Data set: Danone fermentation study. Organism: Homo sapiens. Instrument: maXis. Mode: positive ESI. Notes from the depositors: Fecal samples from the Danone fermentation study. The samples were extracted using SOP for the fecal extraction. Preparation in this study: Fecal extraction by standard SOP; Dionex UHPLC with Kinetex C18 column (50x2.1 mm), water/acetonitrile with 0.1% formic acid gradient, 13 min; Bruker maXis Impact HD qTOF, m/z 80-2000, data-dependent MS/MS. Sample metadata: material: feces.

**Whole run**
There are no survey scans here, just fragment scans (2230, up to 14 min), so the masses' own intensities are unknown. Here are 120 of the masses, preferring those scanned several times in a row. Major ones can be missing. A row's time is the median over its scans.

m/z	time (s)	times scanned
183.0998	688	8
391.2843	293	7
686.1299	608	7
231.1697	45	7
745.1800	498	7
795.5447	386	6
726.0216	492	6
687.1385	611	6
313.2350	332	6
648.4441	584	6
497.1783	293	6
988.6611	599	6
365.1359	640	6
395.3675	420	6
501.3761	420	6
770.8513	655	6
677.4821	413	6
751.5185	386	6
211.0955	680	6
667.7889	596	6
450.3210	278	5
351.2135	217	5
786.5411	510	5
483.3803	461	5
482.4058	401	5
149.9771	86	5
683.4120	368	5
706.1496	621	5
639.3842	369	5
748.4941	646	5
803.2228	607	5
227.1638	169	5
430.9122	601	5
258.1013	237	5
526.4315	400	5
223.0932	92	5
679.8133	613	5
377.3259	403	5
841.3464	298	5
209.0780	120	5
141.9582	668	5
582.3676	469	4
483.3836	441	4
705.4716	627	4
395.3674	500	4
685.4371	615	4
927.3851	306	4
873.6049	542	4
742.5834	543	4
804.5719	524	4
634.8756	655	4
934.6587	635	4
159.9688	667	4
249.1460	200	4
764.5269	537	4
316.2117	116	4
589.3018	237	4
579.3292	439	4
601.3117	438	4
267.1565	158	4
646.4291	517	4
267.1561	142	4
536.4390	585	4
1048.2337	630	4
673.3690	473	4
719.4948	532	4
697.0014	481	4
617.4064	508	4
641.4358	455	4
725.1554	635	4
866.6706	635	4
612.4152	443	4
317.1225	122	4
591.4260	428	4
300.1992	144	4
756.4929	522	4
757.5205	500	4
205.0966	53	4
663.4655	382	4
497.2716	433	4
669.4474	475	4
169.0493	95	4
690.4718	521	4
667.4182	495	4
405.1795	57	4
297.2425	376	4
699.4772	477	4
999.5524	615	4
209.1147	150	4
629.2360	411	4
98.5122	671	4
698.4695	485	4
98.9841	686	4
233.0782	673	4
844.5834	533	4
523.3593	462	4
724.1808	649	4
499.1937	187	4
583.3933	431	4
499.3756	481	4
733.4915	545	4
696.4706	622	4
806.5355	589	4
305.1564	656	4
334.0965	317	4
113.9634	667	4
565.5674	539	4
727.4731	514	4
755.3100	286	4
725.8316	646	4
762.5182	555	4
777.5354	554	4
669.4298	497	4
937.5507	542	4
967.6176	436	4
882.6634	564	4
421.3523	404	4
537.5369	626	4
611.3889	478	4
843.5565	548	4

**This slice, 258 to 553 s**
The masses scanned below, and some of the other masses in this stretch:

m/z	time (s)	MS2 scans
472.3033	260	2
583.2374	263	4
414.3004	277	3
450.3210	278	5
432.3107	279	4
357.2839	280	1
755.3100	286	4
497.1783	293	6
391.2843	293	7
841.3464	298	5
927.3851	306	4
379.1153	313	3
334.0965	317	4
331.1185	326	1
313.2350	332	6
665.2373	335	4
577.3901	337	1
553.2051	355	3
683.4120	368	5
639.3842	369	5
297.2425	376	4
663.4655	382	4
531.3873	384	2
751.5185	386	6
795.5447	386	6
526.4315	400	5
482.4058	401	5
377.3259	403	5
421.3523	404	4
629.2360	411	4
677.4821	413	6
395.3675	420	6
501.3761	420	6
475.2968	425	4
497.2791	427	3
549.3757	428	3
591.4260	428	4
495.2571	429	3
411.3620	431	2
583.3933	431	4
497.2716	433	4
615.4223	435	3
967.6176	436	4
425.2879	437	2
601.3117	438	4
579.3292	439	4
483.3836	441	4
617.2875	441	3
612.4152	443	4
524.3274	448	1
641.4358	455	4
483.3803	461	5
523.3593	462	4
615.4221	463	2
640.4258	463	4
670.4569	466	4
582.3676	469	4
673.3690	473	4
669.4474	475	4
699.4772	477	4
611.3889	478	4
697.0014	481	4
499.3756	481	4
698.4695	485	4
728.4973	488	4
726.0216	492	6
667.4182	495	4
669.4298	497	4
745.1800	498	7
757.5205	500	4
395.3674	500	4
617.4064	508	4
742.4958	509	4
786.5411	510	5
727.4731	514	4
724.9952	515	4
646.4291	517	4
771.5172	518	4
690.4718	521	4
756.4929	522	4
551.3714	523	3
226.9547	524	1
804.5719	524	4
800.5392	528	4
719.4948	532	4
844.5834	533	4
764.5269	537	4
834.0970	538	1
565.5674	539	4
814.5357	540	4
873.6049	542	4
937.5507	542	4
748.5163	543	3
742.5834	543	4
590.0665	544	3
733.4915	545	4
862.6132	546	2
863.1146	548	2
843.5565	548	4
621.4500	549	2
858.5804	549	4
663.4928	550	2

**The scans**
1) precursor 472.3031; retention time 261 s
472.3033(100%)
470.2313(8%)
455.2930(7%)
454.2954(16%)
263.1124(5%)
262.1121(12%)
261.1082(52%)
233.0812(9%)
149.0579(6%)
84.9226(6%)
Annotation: Tentative composition C26H43NNaO5+.

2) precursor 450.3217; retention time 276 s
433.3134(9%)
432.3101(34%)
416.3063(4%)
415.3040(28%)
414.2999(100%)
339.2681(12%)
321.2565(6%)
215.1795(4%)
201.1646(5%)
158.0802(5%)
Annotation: Level 2: Glycoursodeoxycholic acid | C26H43NO5 | [M+H]+ | C(=O)(CCC(C)C1CCC2C3C(O)CC4CC(O)CCC4(C)C3CCC12C)NCC(=O)O. (Lipids and lipid-like molecules / Steroids and steroid derivatives).
Peak formulas, by exact mass:
  m/z 158.0802 C7H12NO3+ (piece *C(C)CCC(=O)NCC(=O)O)
  m/z 201.1646 C15H21+
  m/z 215.1795 C16H23+
  m/z 321.2565 C24H33+
  m/z 339.2681 C24H35O+
  m/z 414.2999 C26H40NO3+ (2 H2O lost)
  m/z 432.3101 C26H42NO4+ (H2O lost)

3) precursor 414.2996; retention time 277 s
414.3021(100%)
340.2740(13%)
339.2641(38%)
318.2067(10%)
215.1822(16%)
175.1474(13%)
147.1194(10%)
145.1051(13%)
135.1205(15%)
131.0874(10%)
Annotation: Tentative composition C26H40NO3+. May be an in-source fragment.

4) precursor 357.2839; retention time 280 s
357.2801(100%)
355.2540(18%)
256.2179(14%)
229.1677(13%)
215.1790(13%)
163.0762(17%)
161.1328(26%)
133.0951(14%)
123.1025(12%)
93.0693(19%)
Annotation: Low-mass fragments fit 93.0693 C7H9+. No confident formula. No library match.

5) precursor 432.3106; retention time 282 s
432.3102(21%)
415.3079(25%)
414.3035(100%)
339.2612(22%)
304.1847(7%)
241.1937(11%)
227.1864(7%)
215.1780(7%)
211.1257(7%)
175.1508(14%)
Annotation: Elutes with scan 2, and the two masses fit one molecule, C26H43NO5, as [M+H]+ there and [M+H-H2O]+ here. That would make the ion C26H42NO4+.

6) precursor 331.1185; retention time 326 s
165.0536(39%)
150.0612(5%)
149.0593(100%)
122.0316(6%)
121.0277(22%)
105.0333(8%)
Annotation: C18H19O6+; most likely C18H18O6 as [M+H]+. No structure assigned. Class: Benzene and substituted derivatives. This scan alone may not settle the call.
Peak formulas, by exact mass:
  m/z 105.0333 C7H5O+
  m/z 121.0277 C7H5O2+
  m/z 149.0593 C9H9O2+ (C9H10O4 lost)
  m/z 165.0536 C9H9O3+ (C9H10O3 lost)
Candidates for C18H18O6 [M+H]+, with the chance of each:
  O=C(OCCOCCOC(=O)c1ccc(O)cc1)c1ccccc1 (in silico), p=0.15
  O=C(OCCOCCOC(=O)c1ccccc1O)c1ccccc1 (in silico), p=0.06
  none of these, p=0.79

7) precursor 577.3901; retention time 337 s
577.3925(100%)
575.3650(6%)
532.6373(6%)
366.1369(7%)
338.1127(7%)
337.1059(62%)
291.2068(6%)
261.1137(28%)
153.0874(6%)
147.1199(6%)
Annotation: No confident formula. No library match.

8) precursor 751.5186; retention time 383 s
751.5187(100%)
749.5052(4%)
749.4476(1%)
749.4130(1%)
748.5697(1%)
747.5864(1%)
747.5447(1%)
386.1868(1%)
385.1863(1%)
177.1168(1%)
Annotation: Tentative composition C37H76NaO13+. This ion alone may not settle the call.

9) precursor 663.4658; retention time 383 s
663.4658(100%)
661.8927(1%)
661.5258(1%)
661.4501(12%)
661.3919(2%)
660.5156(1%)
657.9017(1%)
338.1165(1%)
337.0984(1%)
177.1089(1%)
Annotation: Tentative composition C33H68NaO11+. This ion alone may not settle the call.

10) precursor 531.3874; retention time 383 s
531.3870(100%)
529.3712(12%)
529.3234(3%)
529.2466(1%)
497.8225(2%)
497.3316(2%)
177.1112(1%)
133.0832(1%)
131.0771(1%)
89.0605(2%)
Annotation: Tentative composition C27H56NaO8+. This ion alone may not settle the call.

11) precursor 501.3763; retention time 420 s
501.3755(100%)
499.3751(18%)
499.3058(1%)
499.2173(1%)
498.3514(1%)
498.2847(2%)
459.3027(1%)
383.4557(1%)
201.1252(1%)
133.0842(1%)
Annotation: Tentative composition C26H54NaO7+. This ion alone may not settle the call.

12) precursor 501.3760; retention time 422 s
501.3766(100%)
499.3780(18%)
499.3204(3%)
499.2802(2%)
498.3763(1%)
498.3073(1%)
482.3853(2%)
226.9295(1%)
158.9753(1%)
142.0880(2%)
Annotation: Tentative composition C26H54NaO7+. This ion alone may not settle the call.

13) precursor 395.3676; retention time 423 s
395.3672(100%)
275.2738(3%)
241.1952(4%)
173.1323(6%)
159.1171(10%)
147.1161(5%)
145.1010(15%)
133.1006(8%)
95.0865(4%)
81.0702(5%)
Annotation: Tentative composition C29H47+. Class: Steroids and steroid derivatives.
Peak formulas, by exact mass:
  m/z 81.0702 C6H9+
  m/z 133.1006 C10H13+
  m/z 145.1010 C11H13+
  m/z 147.1161 C11H15+
  m/z 159.1171 C12H15+
  m/z 173.1323 C13H17+
  m/z 241.1952 C18H25+ (C11H22 lost)
  m/z 275.2738 C20H35+ (C9H12 lost)
  m/z 395.3672 C29H47+ precursor
Candidates, with the chance of each:
  Ikshusterol, CCC(CCC(C)C1CCC2C3C(O)C=C4CC(O)CCC4(C)C3CCC12C)C(C)C as [M+H-2H2O]+, p=0.19
  Stigmast-4-ene-3,6-diol, CCC(CCC(C)C1CCC2C3CC(O)C4=CC(O)CCC4(C)C3CCC12C)C(C)C as [M+H-2H2O]+, p=0.04
  CCC(CCC(C)C1CCC2C3C=CC4=CC=CCC4(C)C3CCC12C)C(C)C as [M+H]+, p=0.04
  none of these, p=0.73

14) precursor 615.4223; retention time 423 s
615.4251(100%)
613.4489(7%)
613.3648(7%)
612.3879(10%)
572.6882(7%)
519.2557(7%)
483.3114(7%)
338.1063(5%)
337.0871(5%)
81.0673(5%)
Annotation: Tentative composition C35H60NaO7+. This scan alone may not settle the call.

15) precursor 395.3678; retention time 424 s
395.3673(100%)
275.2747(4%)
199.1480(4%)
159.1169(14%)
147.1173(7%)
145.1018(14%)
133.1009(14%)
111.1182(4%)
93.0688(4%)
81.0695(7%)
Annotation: Tentative composition C29H47+. Class: Steroids and steroid derivatives.
Peak formulas, by exact mass:
  m/z 81.0695 C6H9+
  m/z 93.0688 C7H9+
  m/z 133.1009 C10H13+
  m/z 145.1018 C11H13+
  m/z 147.1173 C11H15+
  m/z 159.1169 C12H15+
  m/z 199.1480 C15H19+ (C14H28 lost)
  m/z 395.3673 C29H47+ precursor
Candidates, with the chance of each:
  Ikshusterol, CCC(CCC(C)C1CCC2C3C(O)C=C4CC(O)CCC4(C)C3CCC12C)C(C)C as [M+H-2H2O]+, p=0.19
  Stigmast-4-ene-3,6-diol, CCC(CCC(C)C1CCC2C3CC(O)C4=CC(O)CCC4(C)C3CCC12C)C(C)C as [M+H-2H2O]+, p=0.04
  CCC(CCC(C)C1CCC2C3C=CC4=CC=CCC4(C)C3CCC12C)C(C)C as [M+H]+, p=0.04
  none of these, p=0.73

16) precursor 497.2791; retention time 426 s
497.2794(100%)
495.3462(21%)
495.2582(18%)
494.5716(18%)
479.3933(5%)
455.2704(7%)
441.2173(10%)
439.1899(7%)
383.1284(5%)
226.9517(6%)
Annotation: Tentative composition C28H43NaO4P+. This ion alone may not settle the call.

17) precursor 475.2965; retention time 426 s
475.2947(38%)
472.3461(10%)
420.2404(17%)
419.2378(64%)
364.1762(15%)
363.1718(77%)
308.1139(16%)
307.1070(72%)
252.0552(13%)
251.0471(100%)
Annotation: Tentatively bis(2,4-ditert-butylphenyl) hydrogen phosphate, CC(C)(C)c1ccc(OP(=O)(O)Oc2ccc(C(C)(C)C)cc2C(C)(C)C)c(C(C)(C)C)c1 (C28H43O4P, [M+H]+). This scan alone may not settle the call.
Peak formulas, by exact mass:
  m/z 251.0471 C12H12O4P+
  m/z 252.0552 C12H13O4P+•
  m/z 363.1718 C20H28O4P+ (C8H16 lost)
  m/z 475.2947 C28H44O4P+ precursor
Candidates for C28H43O4P [M+H]+, with the chance of each:
  bis(2,4-ditert-butylphenyl) hydrogen phosphate, CC(C)(C)c1ccc(OP(=O)(O)Oc2ccc(C(C)(C)C)cc2C(C)(C)C)c(C(C)(C)C)c1, p=0.53
  bis(3,5-ditert-butylphenyl) hydrogen phosphate, CC(C)(C)c1cc(OP(=O)(O)Oc2cc(C(C)(C)C)cc(C(C)(C)C)c2)cc(C(C)(C)C)c1, p=0.03
  none of these, p=0.44

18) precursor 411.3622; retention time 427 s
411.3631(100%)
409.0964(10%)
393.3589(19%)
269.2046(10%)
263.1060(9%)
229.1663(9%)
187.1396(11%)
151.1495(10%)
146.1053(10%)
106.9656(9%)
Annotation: Tentative composition C29H47O+. This scan alone may not settle the call.

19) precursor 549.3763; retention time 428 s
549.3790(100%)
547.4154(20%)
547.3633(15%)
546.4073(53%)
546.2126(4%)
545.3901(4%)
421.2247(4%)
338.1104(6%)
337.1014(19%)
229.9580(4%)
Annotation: Tentative composition C32H53O7+. This scan alone may not settle the call.

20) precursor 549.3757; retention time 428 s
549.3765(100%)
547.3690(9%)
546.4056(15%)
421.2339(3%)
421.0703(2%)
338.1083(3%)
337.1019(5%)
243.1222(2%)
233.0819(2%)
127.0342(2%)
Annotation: Tentative composition C32H53O7+. This scan alone may not settle the call.

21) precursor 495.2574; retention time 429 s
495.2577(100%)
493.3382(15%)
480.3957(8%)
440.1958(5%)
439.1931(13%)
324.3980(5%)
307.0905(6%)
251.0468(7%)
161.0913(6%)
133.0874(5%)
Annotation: Tentative composition C26H39O9+. The call may need more than this one scan.

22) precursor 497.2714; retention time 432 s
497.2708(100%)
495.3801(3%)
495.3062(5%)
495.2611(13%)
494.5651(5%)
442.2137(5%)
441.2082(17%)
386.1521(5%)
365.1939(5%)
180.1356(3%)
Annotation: Tentative composition C28H42NaO4S+. This scan alone may not settle the call.

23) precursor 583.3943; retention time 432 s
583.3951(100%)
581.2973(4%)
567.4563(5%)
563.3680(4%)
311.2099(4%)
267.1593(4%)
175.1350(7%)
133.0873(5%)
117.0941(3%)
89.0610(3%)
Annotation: Tentative composition C34H56NaO6+. This ion alone may not settle the call.

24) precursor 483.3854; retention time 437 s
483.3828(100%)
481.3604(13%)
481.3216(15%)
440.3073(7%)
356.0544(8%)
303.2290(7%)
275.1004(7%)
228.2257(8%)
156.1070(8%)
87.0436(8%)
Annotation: Tentative composition C32H51O3+. This scan alone may not settle the call.

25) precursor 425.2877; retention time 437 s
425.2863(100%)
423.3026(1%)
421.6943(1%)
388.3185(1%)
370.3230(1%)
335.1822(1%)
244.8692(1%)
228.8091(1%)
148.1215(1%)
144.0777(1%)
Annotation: Tentative composition C22H42NaO6+. This scan alone may not settle the call.

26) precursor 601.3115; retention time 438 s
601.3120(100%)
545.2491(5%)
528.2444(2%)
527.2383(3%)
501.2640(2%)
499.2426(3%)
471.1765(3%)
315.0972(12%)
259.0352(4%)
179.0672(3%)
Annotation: C28H51NaO10P+; most likely C28H51O10P as [M+Na]+. No structure assigned.
Peak formulas, by exact mass:
  m/z 179.0672 C8H12NaO3+
  m/z 315.0972 C12H21NaO6P+
  m/z 471.1765 C20H33NaO9P+ (C8H18O lost)
  m/z 499.2426 C23H41NaO8P+ (C5H10O2 lost)
  m/z 527.2383 C24H41NaO9P+ (C4H10O lost)
  m/z 528.2444 C24H42NaO9P+•
  m/z 545.2491 C24H43NaO10P+ (C4H8 lost)
  m/z 601.3120 C28H51NaO10P+ precursor

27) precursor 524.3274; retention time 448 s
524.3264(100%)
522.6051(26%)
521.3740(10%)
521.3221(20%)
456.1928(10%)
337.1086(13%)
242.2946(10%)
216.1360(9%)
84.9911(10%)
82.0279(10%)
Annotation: No confident formula. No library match.

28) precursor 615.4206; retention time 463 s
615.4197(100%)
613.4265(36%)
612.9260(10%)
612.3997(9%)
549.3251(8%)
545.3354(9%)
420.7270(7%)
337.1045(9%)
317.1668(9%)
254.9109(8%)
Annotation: No confident formula. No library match.

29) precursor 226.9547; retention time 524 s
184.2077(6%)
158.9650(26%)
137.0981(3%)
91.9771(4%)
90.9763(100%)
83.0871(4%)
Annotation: Reads as salt cluster ion (C3HO4F3Na3+).

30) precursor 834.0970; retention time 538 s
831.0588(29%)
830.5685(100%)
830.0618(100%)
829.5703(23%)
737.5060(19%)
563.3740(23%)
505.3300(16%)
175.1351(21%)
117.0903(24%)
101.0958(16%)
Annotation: Low-mass fragments fit 101.0958 C6H13O+. No confident formula. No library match.

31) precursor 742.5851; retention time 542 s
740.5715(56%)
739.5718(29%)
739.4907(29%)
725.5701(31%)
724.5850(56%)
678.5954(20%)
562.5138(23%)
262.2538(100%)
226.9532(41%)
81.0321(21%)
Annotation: Composition C42H80NO9+; not identified further. This scan alone may not settle the call.

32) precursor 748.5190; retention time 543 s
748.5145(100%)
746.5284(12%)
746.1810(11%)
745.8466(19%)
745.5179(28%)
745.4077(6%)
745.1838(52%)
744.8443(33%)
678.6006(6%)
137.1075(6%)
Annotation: Low-mass fragments fit 137.1075 C8H13N2+. No confident formula. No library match.

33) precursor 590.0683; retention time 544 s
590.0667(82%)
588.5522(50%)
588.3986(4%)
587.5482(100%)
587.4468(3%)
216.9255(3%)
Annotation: Likely inorganic or metal-containing ion.

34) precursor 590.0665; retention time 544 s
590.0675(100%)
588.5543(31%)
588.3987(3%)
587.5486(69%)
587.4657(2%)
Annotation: Likely inorganic or metal-containing ion. This scan alone may not settle the call.

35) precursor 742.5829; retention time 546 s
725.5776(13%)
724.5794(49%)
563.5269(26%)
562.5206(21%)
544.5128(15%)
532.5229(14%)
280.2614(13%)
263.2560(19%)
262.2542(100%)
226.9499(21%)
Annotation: Composition C42H80NO9+; not identified further. This scan alone may not settle the call.

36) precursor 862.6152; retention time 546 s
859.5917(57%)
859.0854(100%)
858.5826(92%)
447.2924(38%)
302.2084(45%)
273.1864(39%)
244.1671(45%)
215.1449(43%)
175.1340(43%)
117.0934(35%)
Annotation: No confident formula. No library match.

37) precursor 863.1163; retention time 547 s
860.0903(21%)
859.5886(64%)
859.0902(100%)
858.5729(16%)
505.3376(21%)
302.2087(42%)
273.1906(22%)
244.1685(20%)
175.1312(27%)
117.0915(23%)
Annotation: Low-mass fragments fit 117.0915 C6H13O2+. No confident formula. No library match.

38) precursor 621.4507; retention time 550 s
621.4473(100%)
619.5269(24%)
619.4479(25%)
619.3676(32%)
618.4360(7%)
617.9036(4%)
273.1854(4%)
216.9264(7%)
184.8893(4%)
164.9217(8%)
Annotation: Tentative composition C38H62NaO5+. This ion alone may not settle the call.

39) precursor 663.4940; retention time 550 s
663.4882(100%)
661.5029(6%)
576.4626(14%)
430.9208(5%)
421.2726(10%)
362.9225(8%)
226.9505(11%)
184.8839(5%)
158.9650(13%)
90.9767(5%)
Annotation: Tentative composition C36H68N2NaO7+. This scan alone may not settle the call.

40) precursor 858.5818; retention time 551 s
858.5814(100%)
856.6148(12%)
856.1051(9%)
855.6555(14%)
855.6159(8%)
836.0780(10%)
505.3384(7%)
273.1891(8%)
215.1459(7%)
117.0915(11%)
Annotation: Low-mass fragments fit 117.0915 C6H13O2+. No confident formula. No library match.

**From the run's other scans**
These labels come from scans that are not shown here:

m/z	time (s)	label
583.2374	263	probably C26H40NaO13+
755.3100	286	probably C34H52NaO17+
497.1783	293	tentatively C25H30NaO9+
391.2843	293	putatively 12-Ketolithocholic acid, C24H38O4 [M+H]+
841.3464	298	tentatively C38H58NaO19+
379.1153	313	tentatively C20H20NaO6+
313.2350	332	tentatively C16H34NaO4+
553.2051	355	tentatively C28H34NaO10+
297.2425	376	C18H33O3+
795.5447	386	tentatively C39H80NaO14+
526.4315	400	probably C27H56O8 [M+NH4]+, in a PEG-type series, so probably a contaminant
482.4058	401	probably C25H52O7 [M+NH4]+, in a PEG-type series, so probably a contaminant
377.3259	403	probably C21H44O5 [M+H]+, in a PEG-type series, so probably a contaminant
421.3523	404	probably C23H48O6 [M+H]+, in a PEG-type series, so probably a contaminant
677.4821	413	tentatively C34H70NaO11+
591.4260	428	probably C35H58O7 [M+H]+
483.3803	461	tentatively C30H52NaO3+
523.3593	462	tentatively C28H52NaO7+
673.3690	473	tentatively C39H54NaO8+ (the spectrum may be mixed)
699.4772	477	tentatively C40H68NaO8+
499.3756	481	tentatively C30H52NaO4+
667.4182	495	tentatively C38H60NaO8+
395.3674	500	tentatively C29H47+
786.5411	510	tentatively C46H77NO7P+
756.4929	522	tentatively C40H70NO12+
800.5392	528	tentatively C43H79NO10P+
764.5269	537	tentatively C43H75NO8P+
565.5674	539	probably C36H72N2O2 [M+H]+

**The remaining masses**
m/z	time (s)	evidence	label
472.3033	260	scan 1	tentatively C26H43NNaO5+
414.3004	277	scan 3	tentatively C26H40NO3+
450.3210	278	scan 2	putatively Glycoursodeoxycholic acid, C26H43NO5 [M+H]+
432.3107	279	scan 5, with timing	probably [M+H-H2O]+ of the molecule that gives 450.3210 (putatively Glycoursodeoxycholic acid)
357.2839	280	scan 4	unknown
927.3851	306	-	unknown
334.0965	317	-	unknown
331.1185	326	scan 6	probably C18H18O6 [M+H]+
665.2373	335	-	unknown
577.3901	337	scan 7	unknown
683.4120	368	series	likely an ethoxylated polymer, one of a series with steps of C2H4O
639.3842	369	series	likely an ethoxylated polymer, one of a series with steps of C2H4O
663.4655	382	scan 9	tentatively C33H68NaO11+, in a PEG-type series, so probably a contaminant
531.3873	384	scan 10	tentatively C27H56NaO8+, in a PEG-type series, so probably a contaminant
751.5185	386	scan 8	tentatively C37H76NaO13+
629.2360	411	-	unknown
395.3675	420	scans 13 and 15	tentatively C29H47+
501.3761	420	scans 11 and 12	tentatively C26H54NaO7+
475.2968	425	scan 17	tentatively bis(2,4-ditert-butylphenyl) hydrogen phosphate, C28H43O4P [M+H]+, usually a lab contaminant
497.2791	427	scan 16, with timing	probably [M+Na]+ of the molecule that gives 475.2968 (C28H43O4P), usually a lab contaminant
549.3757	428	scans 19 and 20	tentatively C32H53O7+
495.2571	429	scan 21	tentatively C26H39O9+
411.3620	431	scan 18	tentatively C29H47O+
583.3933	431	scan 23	tentatively C34H56NaO6+
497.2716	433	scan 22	tentatively C28H42NaO4S+
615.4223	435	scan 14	tentatively C35H60NaO7+
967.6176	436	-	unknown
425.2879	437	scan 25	tentatively C22H42NaO6+
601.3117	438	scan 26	probably C28H51O10P [M+Na]+
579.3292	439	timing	probably [M+H]+ of the molecule that gives 601.3117 (C28H51O10P)
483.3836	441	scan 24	tentatively C32H51O3+
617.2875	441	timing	probably [M+K]+ of the molecule that gives 601.3117 (C28H51O10P)
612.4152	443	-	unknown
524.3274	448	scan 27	unknown
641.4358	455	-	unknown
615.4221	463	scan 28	unknown
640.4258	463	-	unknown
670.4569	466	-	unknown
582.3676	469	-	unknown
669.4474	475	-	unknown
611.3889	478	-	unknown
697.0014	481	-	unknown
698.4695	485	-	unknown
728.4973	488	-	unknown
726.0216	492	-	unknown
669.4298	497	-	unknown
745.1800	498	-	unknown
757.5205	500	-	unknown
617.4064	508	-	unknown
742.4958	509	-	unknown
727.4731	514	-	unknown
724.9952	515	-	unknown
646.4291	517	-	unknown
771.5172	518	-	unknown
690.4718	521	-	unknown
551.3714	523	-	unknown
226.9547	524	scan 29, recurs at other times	probably a salt cluster ion (perhaps background, or a peak's tail)
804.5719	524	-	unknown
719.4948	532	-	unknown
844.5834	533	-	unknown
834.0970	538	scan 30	unknown
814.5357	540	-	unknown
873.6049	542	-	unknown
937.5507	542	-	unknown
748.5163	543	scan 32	unknown
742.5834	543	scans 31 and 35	probably C42H80NO9+
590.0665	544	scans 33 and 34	probably an inorganic or metal-containing ion
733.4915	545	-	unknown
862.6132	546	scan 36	unknown
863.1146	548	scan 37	unknown
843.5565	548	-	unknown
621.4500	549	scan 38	tentatively C38H62NaO5+
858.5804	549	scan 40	unknown
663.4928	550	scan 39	tentatively C36H68N2NaO7+

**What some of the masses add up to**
- At 278 s, 2 masses probably come from one molecule, putatively Glycoursodeoxycholic acid (C26H43NO5): 450.3210 [M+H]+ and 432.3107 [M+H-H2O]+.
- At 425 s, 2 masses probably come from one molecule, tentatively bis(2,4-ditert-butylphenyl) hydrogen phosphate (C28H43O4P), usually a lab contaminant: 475.2968 [M+H]+ and 497.2791 [M+Na]+.
- At 438 s, 3 masses probably come from one molecule, C28H51O10P: 601.3117 [M+Na]+, 579.3292 [M+H]+ and 617.2875 [M+K]+.